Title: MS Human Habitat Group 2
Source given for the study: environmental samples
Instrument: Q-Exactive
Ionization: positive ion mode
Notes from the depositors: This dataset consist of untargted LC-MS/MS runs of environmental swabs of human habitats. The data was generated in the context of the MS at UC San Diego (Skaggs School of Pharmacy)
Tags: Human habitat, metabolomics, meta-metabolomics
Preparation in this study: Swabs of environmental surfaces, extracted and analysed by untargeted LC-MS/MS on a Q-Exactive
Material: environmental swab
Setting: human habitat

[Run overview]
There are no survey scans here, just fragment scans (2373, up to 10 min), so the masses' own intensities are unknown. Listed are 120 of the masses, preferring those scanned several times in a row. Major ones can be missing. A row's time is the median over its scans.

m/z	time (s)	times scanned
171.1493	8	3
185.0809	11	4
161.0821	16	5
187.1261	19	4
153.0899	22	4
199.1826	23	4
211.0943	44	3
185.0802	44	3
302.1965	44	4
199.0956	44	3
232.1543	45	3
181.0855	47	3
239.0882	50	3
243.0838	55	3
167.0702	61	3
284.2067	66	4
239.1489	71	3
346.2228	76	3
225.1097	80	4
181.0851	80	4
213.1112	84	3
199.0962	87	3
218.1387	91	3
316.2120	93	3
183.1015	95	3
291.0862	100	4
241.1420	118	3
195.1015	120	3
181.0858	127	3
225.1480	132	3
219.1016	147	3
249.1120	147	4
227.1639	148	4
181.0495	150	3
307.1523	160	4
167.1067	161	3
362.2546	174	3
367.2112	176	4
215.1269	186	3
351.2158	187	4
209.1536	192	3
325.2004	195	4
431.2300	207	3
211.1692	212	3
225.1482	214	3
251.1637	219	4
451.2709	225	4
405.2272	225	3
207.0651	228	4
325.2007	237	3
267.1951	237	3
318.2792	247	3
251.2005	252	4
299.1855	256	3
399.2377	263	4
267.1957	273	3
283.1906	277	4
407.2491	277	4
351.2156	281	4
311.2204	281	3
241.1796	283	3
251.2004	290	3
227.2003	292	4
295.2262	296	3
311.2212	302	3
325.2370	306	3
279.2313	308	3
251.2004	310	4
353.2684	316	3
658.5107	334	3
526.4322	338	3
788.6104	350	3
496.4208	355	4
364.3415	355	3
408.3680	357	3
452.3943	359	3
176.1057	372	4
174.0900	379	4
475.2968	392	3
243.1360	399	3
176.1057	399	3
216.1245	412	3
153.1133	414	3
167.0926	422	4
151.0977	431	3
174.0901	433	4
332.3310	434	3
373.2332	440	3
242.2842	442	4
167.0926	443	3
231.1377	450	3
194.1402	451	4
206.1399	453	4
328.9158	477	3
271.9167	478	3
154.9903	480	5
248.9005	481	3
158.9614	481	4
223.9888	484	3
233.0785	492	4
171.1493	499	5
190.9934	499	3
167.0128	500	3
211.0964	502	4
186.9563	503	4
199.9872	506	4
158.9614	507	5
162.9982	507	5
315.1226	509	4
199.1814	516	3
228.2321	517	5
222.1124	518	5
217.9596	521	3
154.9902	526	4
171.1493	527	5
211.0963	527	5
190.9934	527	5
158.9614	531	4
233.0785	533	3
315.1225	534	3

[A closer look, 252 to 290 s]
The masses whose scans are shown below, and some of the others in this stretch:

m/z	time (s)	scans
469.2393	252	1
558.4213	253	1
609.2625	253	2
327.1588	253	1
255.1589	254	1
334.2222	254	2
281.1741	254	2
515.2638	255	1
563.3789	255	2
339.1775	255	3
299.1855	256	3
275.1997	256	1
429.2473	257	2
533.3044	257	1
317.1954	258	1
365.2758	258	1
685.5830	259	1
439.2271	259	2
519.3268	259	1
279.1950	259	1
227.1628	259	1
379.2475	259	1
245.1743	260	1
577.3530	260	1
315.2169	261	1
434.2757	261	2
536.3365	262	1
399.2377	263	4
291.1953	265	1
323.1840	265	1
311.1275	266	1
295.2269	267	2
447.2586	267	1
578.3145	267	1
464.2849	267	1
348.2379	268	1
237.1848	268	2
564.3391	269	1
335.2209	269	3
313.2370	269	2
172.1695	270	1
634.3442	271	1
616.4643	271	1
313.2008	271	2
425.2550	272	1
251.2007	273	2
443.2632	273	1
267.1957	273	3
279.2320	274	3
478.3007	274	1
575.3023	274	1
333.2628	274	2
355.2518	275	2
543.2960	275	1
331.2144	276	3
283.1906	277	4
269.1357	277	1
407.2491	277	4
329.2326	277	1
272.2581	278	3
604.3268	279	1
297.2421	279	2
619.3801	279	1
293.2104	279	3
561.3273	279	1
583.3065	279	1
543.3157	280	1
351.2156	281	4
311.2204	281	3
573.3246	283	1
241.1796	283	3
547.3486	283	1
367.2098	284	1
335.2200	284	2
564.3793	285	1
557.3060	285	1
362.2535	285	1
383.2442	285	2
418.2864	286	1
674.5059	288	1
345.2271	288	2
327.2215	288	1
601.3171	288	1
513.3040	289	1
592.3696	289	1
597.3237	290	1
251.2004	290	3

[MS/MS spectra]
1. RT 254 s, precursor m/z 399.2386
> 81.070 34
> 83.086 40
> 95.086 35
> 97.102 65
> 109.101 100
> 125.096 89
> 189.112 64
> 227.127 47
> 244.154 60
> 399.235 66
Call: Fragments with one fitting formula: 109.101 C8H13+, 97.102 C7H13+, 95.086 C7H11+, 83.086 C6H11+, 81.070 C6H9+. Formula candidates: C22H31N4O3+ 0.40.

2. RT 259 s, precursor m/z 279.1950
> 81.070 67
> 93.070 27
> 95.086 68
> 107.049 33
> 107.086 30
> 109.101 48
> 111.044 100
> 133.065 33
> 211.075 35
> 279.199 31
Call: Ion formula C17H27O3+; adduct and structure open. (p = 0.97).
Structure candidates for C17H26O3 [M+H]+, most likely first: Panaxytriol, C=CC(O)C#CC#CCC(O)C(O)CCCCCCC, p=0.06; 11-(4-hydroxyphenyl)undecanoic acid, O=C(O)CCCCCCCCCCc1ccc(O)cc1, p=0.05; other, p=0.89
Annotated peaks: 81.070 = C6H9+; 93.070 = C7H9+; 95.086 = C7H11+; 107.049 = C7H7O+; 107.086 = C8H11+; 109.101 = C8H13+; 111.044 = C6H7O2+; 133.065 = C9H9O+

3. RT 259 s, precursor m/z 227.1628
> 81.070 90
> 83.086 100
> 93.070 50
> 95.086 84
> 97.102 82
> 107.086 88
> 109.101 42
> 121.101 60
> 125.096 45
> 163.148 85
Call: Level 2: Brassylic acid | C13H24O4 | [M+H-H2O]+ | C(CCCCCCCC(=O)O)CCCC(=O)O Branching and double-bond position are not determined by this spectrum. (Fatty Acyls).
Annotated peaks: 81.070 = C6H9+; 83.086 = C6H11+; 93.070 = C7H9+; 95.086 = C7H11+; 97.102 = C7H13+; 107.086 = C8H11+; 109.101 = C8H13+; 121.101 = C9H13+; 163.148 = C12H19+

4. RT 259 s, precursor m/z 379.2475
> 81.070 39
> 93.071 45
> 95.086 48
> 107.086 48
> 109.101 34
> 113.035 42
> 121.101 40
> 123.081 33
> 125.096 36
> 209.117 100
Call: Ion C22H35O5+, likely [M+H]+ of C22H34O5; structure open. (p = 0.72).
Annotated peaks: 81.070 = C6H9+; 95.086 = C7H11+; 107.086 = C8H11+; 109.101 = C8H13+; 121.101 = C9H13+; 209.117 = C12H17O3+

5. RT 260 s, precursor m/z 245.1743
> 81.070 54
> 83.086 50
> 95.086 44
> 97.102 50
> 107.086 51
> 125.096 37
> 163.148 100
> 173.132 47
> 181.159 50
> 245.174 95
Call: Level 3: C13H24O4 | [M+H]+ | Brassylic acid or isomer | O=C(O)CCCCCCCCCCCC(=O)O Lipid shorthand: FA 13:1;O2. Chain, branch and double-bond positions are not determined. (Fatty Acyls).
Annotated peaks: 81.070 = C6H9+; 83.086 = C6H11+; 95.086 = C7H11+; 97.102 = C7H13+; 107.086 = C8H11+; 163.148 = C12H19+; 173.132 = C13H17+; 181.159 = C12H21O+; 245.174 = C13H25O4+ (precursor)

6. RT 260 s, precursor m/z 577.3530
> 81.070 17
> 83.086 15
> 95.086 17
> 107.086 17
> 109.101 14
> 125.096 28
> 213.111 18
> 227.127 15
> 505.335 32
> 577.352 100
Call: Fragments with one fitting formula: 109.101 C8H13+, 107.086 C8H11+, 95.086 C7H11+, 83.086 C6H11+, 81.070 C6H9+.

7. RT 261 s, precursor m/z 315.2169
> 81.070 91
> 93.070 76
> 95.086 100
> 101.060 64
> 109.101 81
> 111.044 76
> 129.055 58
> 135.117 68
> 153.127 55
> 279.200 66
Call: Fragments with one fitting formula: 135.117 C10H15+, 129.055 C6H9O3+, 111.044 C6H7O2+, 109.101 C8H13+, 101.060 C5H9O2+, 95.086 C7H11+, 93.070 C7H9+, 81.070 C6H9+.

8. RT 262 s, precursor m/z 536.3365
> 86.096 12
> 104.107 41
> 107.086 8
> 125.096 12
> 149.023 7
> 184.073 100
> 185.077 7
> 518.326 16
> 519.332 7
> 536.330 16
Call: Ion formula C26H51NO8P+; adduct and structure open. (p = 0.96). Class: Glycerophospholipids.
Annotated peaks: 86.096 = C5H12N+; 104.107 = C5H14NO+; 107.086 = C8H11+; 149.023 = C8H5O3+; 184.073 = C5H15NO4P+; 518.326 = C26H49NO7P+; 536.330 = C26H51NO8P+ (precursor)

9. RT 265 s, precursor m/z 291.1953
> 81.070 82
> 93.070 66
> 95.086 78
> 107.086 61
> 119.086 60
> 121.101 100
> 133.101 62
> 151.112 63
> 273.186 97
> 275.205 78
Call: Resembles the [M+H]+ spectrum of 6-Oxocativic acid (CC1=CC(=O)C2C(C)(C)CCCC2(C)C1CCC(C)CC(=O)O, m/z 321.2424); the precursor differs by -C2H6. That gives C18H26O3 ([M+H]+). The formula is firmer than the structure.
Annotated peaks: 81.070 = C6H9+; 93.070 = C7H9+; 95.086 = C7H11+; 107.086 = C8H11+; 119.086 = C9H11+; 121.101 = C9H13+; 133.101 = C10H13+; 151.112 = C10H15O+; 273.186 = C18H25O2+

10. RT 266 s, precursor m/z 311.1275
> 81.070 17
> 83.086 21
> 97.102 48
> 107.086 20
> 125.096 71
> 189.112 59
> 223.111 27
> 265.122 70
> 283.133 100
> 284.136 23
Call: Ion formula probably C19H19O4+. (p = 0.87).
Annotated peaks: 81.070 = C6H9+; 83.086 = C6H11+; 97.102 = C7H13+; 107.086 = C8H11+; 223.111 = C16H15O+; 265.122 = C18H17O2+; 283.133 = C18H19O3+

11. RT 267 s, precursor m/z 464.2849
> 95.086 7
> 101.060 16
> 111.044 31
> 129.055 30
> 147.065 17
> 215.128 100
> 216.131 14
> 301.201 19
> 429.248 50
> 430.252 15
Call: Ion C22H42NO9+, likely [M+NH4]+ of C22H38O9; structure open. (p = 0.95). Class: Carboxylic acids and derivatives.
Annotated peaks: 95.086 = C7H11+; 101.060 = C5H9O2+; 111.044 = C6H7O2+; 129.055 = C6H9O3+; 147.065 = C6H11O4+; 215.128 = C11H19O4+; 301.201 = C16H29O5+; 429.248 = C22H37O8+

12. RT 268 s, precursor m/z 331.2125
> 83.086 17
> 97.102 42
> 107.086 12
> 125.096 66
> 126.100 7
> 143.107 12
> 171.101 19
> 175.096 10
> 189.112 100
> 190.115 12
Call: Ion formula probably C17H31O6+. Another ion of the same compound would help confirm this. (p = 0.62).
Annotated peaks: 83.086 = C6H11+; 97.102 = C7H13+; 107.086 = C8H11+; 143.107 = C8H15O2+; 171.101 = C9H15O3+; 175.096 = C8H15O4+; 189.112 = C9H17O4+

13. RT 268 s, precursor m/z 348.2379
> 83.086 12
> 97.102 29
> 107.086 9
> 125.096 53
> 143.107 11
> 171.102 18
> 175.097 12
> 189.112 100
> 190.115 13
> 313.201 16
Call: Ion C17H34NO6+, likely [M+NH4]+ of C17H30O6; structure open. (p = 0.95). Class: Fatty Acyls.
Annotated peaks: 83.086 = C6H11+; 97.102 = C7H13+; 107.086 = C8H11+; 143.107 = C8H15O2+; 171.102 = C9H15O3+; 175.097 = C8H15O4+; 189.112 = C9H17O4+; 313.201 = C17H29O5+

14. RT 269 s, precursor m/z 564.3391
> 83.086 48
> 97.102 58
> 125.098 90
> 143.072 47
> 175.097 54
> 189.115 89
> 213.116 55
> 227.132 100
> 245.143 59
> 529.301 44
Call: Ion formula C27H50NO11+; adduct and structure open. (p = 1.00).
Annotated peaks: 83.086 = C6H11+; 97.102 = C7H13+; 175.097 = C8H15O4+; 189.115 = C12H15NO+•; 213.116 = C14H15NO+•; 227.132 = C15H17NO+•; 245.143 = C15H19NO2+•; 529.301 = C27H45O10+

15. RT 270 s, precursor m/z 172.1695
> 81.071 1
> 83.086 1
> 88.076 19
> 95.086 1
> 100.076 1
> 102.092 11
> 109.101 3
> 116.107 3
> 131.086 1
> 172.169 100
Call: Ion C10H22NO+, likely [M+H]+ of C10H21NO; structure open. (p = 0.99).
Structure candidates for C10H21NO [M+H]+, most likely first: Decanamide, CCCCCCCCCC(N)=O, p=0.20; other, p=0.80
Annotated peaks: 81.071 = C6H9+; 83.086 = C6H11+; 88.076 = C4H10NO+; 95.086 = C7H11+; 100.076 = C5H10NO+; 102.092 = C5H12NO+; 109.101 = C8H13+; 116.107 = C6H14NO+; 172.169 = C10H22NO+ (precursor)

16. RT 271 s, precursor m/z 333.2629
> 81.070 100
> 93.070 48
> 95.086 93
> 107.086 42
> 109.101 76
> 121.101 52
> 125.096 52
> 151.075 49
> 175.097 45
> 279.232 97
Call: Ion formula C18H37O5+; adduct and structure open. (p = 1.00). Class: Fatty Acyls.
Annotated peaks: 81.070 = C6H9+; 93.070 = C7H9+; 95.086 = C7H11+; 107.086 = C8H11+; 109.101 = C8H13+; 121.101 = C9H13+; 151.075 = C9H11O2+; 175.097 = C8H15O4+; 279.232 = C18H31O2+

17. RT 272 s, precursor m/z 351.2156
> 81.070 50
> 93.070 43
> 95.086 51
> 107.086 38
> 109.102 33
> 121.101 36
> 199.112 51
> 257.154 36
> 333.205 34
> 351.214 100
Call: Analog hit: FA 18:2;O3 | [M+H-2H2O]+ | delta +58.0055 | +C2H2O2. That gives C20H31O5+. The scaffold is a hypothesis.
Annotated peaks: 81.070 = C6H9+; 93.070 = C7H9+; 95.086 = C7H11+; 107.086 = C8H11+; 109.102 = C8H13+; 121.101 = C9H13+; 333.205 = C20H29O4+; 351.214 = C20H31O5+ (precursor)

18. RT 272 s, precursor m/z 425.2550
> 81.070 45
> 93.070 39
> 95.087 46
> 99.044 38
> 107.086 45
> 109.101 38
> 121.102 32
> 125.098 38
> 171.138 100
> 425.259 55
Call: Fragments with one fitting formula: 121.102 C9H13+, 109.101 C8H13+, 107.086 C8H11+, 99.044 C5H7O2+, 93.070 C7H9+, 81.070 C6H9+.

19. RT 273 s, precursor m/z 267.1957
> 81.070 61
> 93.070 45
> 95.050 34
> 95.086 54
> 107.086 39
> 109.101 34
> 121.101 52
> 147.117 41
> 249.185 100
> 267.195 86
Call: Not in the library, but it fragments like b-Caryophyllene oxide (C=C1CCC2OC2(C)CCC2C1CC2(C)C) offset by +46.0055 = +CH2O2. So [M+H]+ of C16H26O3. The formula is firmer than the structure.
Annotated peaks: 81.070 = C6H9+; 93.070 = C7H9+; 95.050 = C6H7O+; 95.086 = C7H11+; 107.086 = C8H11+; 109.101 = C8H13+; 121.101 = C9H13+; 147.117 = C11H15+; 249.185 = C16H25O2+; 267.195 = C16H27O3+ (precursor)

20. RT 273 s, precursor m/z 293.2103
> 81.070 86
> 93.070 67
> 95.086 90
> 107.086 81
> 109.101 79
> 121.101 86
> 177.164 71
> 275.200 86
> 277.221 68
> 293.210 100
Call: Ion formula C18H29O3+; adduct and structure open. (p = 1.00). Class: Fatty Acyls.
Annotated peaks: 81.070 = C6H9+; 93.070 = C7H9+; 95.086 = C7H11+; 107.086 = C8H11+; 109.101 = C8H13+; 121.101 = C9H13+; 177.164 = C13H21+; 275.200 = C18H27O2+; 293.210 = C18H29O3+ (precursor)

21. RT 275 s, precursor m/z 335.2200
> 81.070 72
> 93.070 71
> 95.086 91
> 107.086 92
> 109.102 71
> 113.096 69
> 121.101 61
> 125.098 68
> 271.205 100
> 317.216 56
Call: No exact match. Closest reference: FA 18:3;O2 ([M+H-H2O]+ 293.2111), shifted by +42.0106 (+C2H2O). Ion formula C20H31O4+. The scaffold is a hypothesis.
Annotated peaks: 81.070 = C6H9+; 93.070 = C7H9+; 95.086 = C7H11+; 107.086 = C8H11+; 109.102 = C8H13+; 121.101 = C9H13+

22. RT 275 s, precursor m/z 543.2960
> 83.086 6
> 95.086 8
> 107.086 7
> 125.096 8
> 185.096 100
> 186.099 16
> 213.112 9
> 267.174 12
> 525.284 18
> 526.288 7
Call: Fragments with one fitting formula: 107.086 C8H11+, 95.086 C7H11+, 83.086 C6H11+. Formula candidates: C32H39N4O4+ 0.22.

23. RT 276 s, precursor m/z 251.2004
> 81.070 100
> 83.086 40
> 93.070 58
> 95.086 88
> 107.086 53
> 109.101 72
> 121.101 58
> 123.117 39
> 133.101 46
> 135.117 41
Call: Ion formula C16H27O2+; adduct and structure open. (p = 1.00).
Annotated peaks: 81.070 = C6H9+; 83.086 = C6H11+; 93.070 = C7H9+; 95.086 = C7H11+; 107.086 = C8H11+; 109.101 = C8H13+; 121.101 = C9H13+; 123.117 = C9H15+; 133.101 = C10H13+; 135.117 = C10H15+

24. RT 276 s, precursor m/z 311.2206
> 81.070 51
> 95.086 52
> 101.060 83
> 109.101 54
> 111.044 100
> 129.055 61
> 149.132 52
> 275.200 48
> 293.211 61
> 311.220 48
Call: Ion formula C18H31O4+; adduct and structure open. (p = 0.99).
Annotated peaks: 81.070 = C6H9+; 95.086 = C7H11+; 101.060 = C5H9O2+; 109.101 = C8H13+; 111.044 = C6H7O2+; 129.055 = C6H9O3+; 149.132 = C11H17+; 275.200 = C18H27O2+; 293.211 = C18H29O3+; 311.220 = C18H31O4+ (precursor)

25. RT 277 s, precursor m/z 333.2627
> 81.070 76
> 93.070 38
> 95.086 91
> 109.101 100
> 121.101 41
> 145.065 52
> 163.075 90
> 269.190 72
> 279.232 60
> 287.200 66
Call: Ion C18H37O5+, likely [M+H]+ of C18H36O5; structure open. This scan alone may not settle the call. (p = 0.76).
Annotated peaks: 81.070 = C6H9+; 93.070 = C7H9+; 95.086 = C7H11+; 109.101 = C8H13+; 121.101 = C9H13+; 279.232 = C18H31O2+

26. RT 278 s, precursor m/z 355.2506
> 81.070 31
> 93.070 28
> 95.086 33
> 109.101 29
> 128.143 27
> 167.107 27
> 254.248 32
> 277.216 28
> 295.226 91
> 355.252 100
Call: Fragments with one fitting formula: 128.143 C8H18N+, 109.101 C8H13+, 95.086 C7H11+, 93.070 C7H9+, 81.070 C6H9+.

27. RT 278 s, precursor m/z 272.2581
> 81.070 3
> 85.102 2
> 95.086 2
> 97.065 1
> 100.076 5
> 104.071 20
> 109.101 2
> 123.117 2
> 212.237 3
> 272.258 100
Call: Ion formula C16H34NO2+; adduct and structure open. (p = 1.00).
Annotated peaks: 81.070 = C6H9+; 85.102 = C6H13+; 95.086 = C7H11+; 97.065 = C6H9O+; 100.076 = C5H10NO+; 104.071 = C4H10NO2+; 109.101 = C8H13+; 123.117 = C9H15+; 212.237 = C14H30N+; 272.258 = C16H34NO2+ (precursor)

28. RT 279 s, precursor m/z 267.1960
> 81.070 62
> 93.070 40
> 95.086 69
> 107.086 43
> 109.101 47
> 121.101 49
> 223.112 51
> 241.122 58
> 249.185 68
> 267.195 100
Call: Ion formula C16H27O3+; adduct and structure open. (p = 1.00).
Annotated peaks: 81.070 = C6H9+; 93.070 = C7H9+; 95.086 = C7H11+; 107.086 = C8H11+; 109.101 = C8H13+; 121.101 = C9H13+; 249.185 = C16H25O2+; 267.195 = C16H27O3+ (precursor)

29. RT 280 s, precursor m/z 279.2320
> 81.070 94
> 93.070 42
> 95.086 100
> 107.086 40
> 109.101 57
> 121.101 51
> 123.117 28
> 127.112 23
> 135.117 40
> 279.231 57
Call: Ion formula C18H31O2+; adduct and structure open. (p = 1.00). Class: Fatty Acyls.
Annotated peaks: 81.070 = C6H9+; 93.070 = C7H9+; 95.086 = C7H11+; 107.086 = C8H11+; 109.101 = C8H13+; 121.101 = C9H13+; 123.117 = C9H15+; 127.112 = C8H15O+; 135.117 = C10H15+; 279.231 = C18H31O2+ (precursor)

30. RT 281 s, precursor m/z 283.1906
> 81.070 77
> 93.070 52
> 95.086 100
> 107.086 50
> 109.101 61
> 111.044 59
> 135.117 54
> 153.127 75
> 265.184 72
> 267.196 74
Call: Ion formula C16H27O4+; adduct and structure open. (p = 0.98).
Annotated peaks: 81.070 = C6H9+; 93.070 = C7H9+; 95.086 = C7H11+; 107.086 = C8H11+; 109.101 = C8H13+; 111.044 = C6H7O2+; 135.117 = C10H15+; 153.127 = C10H17O+

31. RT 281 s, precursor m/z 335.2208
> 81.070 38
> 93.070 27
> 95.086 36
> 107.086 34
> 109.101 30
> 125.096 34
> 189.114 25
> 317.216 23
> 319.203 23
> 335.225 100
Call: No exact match. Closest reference: FA 18:3;O2 ([M+H-H2O]+ 293.2111), shifted by +42.0106 (+C2H2O). That gives C20H31O4+. The formula is firmer than the structure.
Annotated peaks: 81.070 = C6H9+; 93.070 = C7H9+; 95.086 = C7H11+; 107.086 = C8H11+; 109.101 = C8H13+; 335.225 = C20H31O4+ (precursor)

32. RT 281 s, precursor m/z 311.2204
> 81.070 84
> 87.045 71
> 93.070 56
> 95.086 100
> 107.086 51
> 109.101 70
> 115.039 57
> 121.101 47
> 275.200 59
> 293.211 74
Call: Ion formula C18H31O4+; adduct and structure open. (p = 1.00).
Annotated peaks: 81.070 = C6H9+; 87.045 = C4H7O2+; 93.070 = C7H9+; 95.086 = C7H11+; 107.086 = C8H11+; 109.101 = C8H13+; 115.039 = C5H7O3+; 121.101 = C9H13+; 275.200 = C18H27O2+; 293.211 = C18H29O3+

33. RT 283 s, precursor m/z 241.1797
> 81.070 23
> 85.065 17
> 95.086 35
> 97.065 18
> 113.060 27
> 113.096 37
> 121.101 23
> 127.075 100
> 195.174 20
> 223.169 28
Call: Ion formula C14H25O3+; adduct and structure open. (p = 0.99).
Annotated peaks: 81.070 = C6H9+; 85.065 = C5H9O+; 95.086 = C7H11+; 97.065 = C6H9O+; 113.060 = C6H9O2+; 113.096 = C7H13O+; 121.101 = C9H13+; 127.075 = C7H11O2+; 195.174 = C13H23O+; 223.169 = C14H23O2+

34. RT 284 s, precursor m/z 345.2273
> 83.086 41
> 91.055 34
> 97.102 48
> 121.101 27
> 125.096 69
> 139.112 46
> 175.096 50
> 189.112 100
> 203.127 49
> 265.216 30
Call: Ion C18H33O6+, likely [M+H]+ of C18H32O6; structure open. (p = 0.96). Class: Fatty Acyls.
Annotated peaks: 83.086 = C6H11+; 91.055 = C7H7+; 97.102 = C7H13+; 121.101 = C9H13+; 139.112 = C9H15O+; 175.096 = C8H15O4+; 189.112 = C9H17O4+; 203.127 = C10H19O4+; 265.216 = C17H29O2+

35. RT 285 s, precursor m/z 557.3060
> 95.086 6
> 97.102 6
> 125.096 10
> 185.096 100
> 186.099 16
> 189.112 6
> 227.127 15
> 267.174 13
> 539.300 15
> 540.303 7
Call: Fragments with one fitting formula: 97.102 C7H13+, 95.086 C7H11+. Formula candidates: C27H45N2O10+ 0.35.

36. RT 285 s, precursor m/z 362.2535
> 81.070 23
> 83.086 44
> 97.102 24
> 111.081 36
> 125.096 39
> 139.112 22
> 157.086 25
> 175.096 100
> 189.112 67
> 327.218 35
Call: Ion C18H36NO6+, likely [M+NH4]+ of C18H32O6; structure open. (p = 0.97).
Annotated peaks: 81.070 = C6H9+; 83.086 = C6H11+; 97.102 = C7H13+; 111.081 = C7H11O+; 139.112 = C9H15O+; 157.086 = C8H13O3+; 175.096 = C8H15O4+; 189.112 = C9H17O4+; 327.218 = C18H31O5+

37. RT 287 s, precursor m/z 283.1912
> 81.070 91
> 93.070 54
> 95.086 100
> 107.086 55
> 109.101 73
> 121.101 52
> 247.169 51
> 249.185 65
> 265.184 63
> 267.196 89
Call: Ion formula C16H27O4+; adduct and structure open. (p = 0.95).
Annotated peaks: 81.070 = C6H9+; 93.070 = C7H9+; 95.086 = C7H11+; 107.086 = C8H11+; 109.101 = C8H13+; 121.101 = C9H13+; 247.169 = C16H23O2+

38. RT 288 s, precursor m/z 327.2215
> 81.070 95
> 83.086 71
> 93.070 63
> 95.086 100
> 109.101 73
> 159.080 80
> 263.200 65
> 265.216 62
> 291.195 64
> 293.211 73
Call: Fragments with one fitting formula: 109.101 C8H13+, 95.086 C7H11+, 93.070 C7H9+, 83.086 C6H11+, 81.070 C6H9+.

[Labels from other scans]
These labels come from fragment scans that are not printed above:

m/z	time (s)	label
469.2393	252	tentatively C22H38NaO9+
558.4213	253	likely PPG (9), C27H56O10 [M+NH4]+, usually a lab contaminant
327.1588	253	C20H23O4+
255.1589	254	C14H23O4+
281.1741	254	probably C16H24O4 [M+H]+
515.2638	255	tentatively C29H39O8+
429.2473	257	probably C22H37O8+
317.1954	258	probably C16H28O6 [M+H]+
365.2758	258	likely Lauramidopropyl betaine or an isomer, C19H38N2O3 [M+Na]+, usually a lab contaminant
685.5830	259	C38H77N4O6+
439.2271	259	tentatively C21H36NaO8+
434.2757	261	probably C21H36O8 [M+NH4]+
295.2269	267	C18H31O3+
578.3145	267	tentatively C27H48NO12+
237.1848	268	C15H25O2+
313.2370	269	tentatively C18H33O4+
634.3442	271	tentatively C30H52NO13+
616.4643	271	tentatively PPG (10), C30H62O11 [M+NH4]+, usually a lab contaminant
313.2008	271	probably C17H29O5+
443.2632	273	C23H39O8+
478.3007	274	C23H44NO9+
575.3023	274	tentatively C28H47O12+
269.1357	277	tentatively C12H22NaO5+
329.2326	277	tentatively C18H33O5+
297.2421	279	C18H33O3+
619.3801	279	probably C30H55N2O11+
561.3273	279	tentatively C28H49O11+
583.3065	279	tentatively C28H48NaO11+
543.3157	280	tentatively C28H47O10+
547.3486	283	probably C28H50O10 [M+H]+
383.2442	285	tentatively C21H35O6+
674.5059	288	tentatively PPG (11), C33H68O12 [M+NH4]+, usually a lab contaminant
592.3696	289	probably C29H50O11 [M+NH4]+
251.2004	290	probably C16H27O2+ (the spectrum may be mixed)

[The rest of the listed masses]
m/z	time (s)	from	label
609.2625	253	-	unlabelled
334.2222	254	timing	probably [M+NH4]+ of the molecule that gives 317.1954 (C16H28O6)
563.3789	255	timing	probably [M+Na]+ of the molecule that gives 558.4213 (likely PPG (9)), usually a lab contaminant
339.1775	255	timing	probably [M+Na]+ of the molecule that gives 317.1954 (C16H28O6)
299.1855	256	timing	probably [M+H-H2O]+ of the molecule that gives 317.1954 (C16H28O6)
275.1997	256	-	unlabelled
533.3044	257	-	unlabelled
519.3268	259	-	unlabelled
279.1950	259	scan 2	C17H27O3+
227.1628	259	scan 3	putatively Brassylic acid or an isomer, C13H24O4 [M+H-H2O]+, usually a lab contaminant
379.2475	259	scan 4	probably C22H34O5 [M+H]+
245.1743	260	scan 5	tentatively Brassylic acid or an isomer, C13H24O4 [M+H]+, usually a lab contaminant
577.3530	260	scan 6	unlabelled
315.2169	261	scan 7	unlabelled
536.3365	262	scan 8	C26H51NO8P+
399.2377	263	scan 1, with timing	probably [M+H-H2O]+ of the molecule that gives 434.2757 (C21H36O8)
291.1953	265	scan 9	probably C18H26O3 [M+H]+
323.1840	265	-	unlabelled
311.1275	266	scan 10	tentatively C19H19O4+
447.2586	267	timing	probably [M+H]+ of the molecule that gives 464.2849 (C22H38O9)
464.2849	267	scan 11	probably C22H38O9 [M+NH4]+
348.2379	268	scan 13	probably C17H30O6 [M+NH4]+
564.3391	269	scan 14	C27H50NO11+
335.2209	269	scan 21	C20H31O4+
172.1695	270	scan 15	probably C10H21NO [M+H]+
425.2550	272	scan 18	unlabelled
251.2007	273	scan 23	C16H27O2+
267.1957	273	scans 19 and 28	probably C16H26O3 [M+H]+
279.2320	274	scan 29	C18H31O2+
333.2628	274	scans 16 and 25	probably C18H36O5 [M+H]+
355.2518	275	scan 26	unlabelled
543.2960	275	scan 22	unlabelled
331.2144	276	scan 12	tentatively C17H31O6+
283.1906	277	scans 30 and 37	C16H27O4+
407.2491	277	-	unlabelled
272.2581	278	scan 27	C16H34NO2+
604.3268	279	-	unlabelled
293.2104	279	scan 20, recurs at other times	C18H29O3+ (perhaps background, or a peak's tail)
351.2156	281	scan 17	C20H31O5+
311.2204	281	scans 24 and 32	C18H31O4+
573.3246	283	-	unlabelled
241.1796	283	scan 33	C14H25O3+
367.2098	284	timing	probably [M+Na]+ of the molecule that gives 345.2271 (C18H32O6)
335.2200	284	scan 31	C20H31O4+
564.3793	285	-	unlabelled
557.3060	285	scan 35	unlabelled
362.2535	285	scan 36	probably C18H32O6 [M+NH4]+
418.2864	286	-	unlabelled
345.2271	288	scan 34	probably C18H32O6 [M+H]+
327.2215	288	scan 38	unlabelled
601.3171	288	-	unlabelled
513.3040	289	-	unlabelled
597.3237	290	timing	probably [M+Na]+ of the molecule that gives 592.3696 (C29H50O11)

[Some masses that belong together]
- At 253 s, 2 masses probably come from one molecule, likely PPG (9) (C27H56O10), usually a lab contaminant: 558.4213 [M+NH4]+ and 563.3789 [M+Na]+.
- At 258 s, 4 masses probably come from one molecule, C16H28O6: 317.1954 [M+H]+, 339.1775 [M+Na]+, 334.2222 [M+NH4]+ and 299.1855 [M+H-H2O]+.
- At 261 s, 2 masses probably come from one molecule, C21H36O8: 434.2757 [M+NH4]+ and 399.2377 [M+H-H2O]+.
- At 267 s, 2 masses probably come from one molecule, C22H38O9: 464.2849 [M+NH4]+ and 447.2586 [M+H]+.
- At 288 s, 2 masses probably come from one molecule, C18H32O6: 345.2271 [M+H]+ and 367.2098 [M+Na]+.
- At 289 s, 2 masses probably come from one molecule, C29H50O11: 592.3696 [M+NH4]+ and 597.3237 [M+Na]+.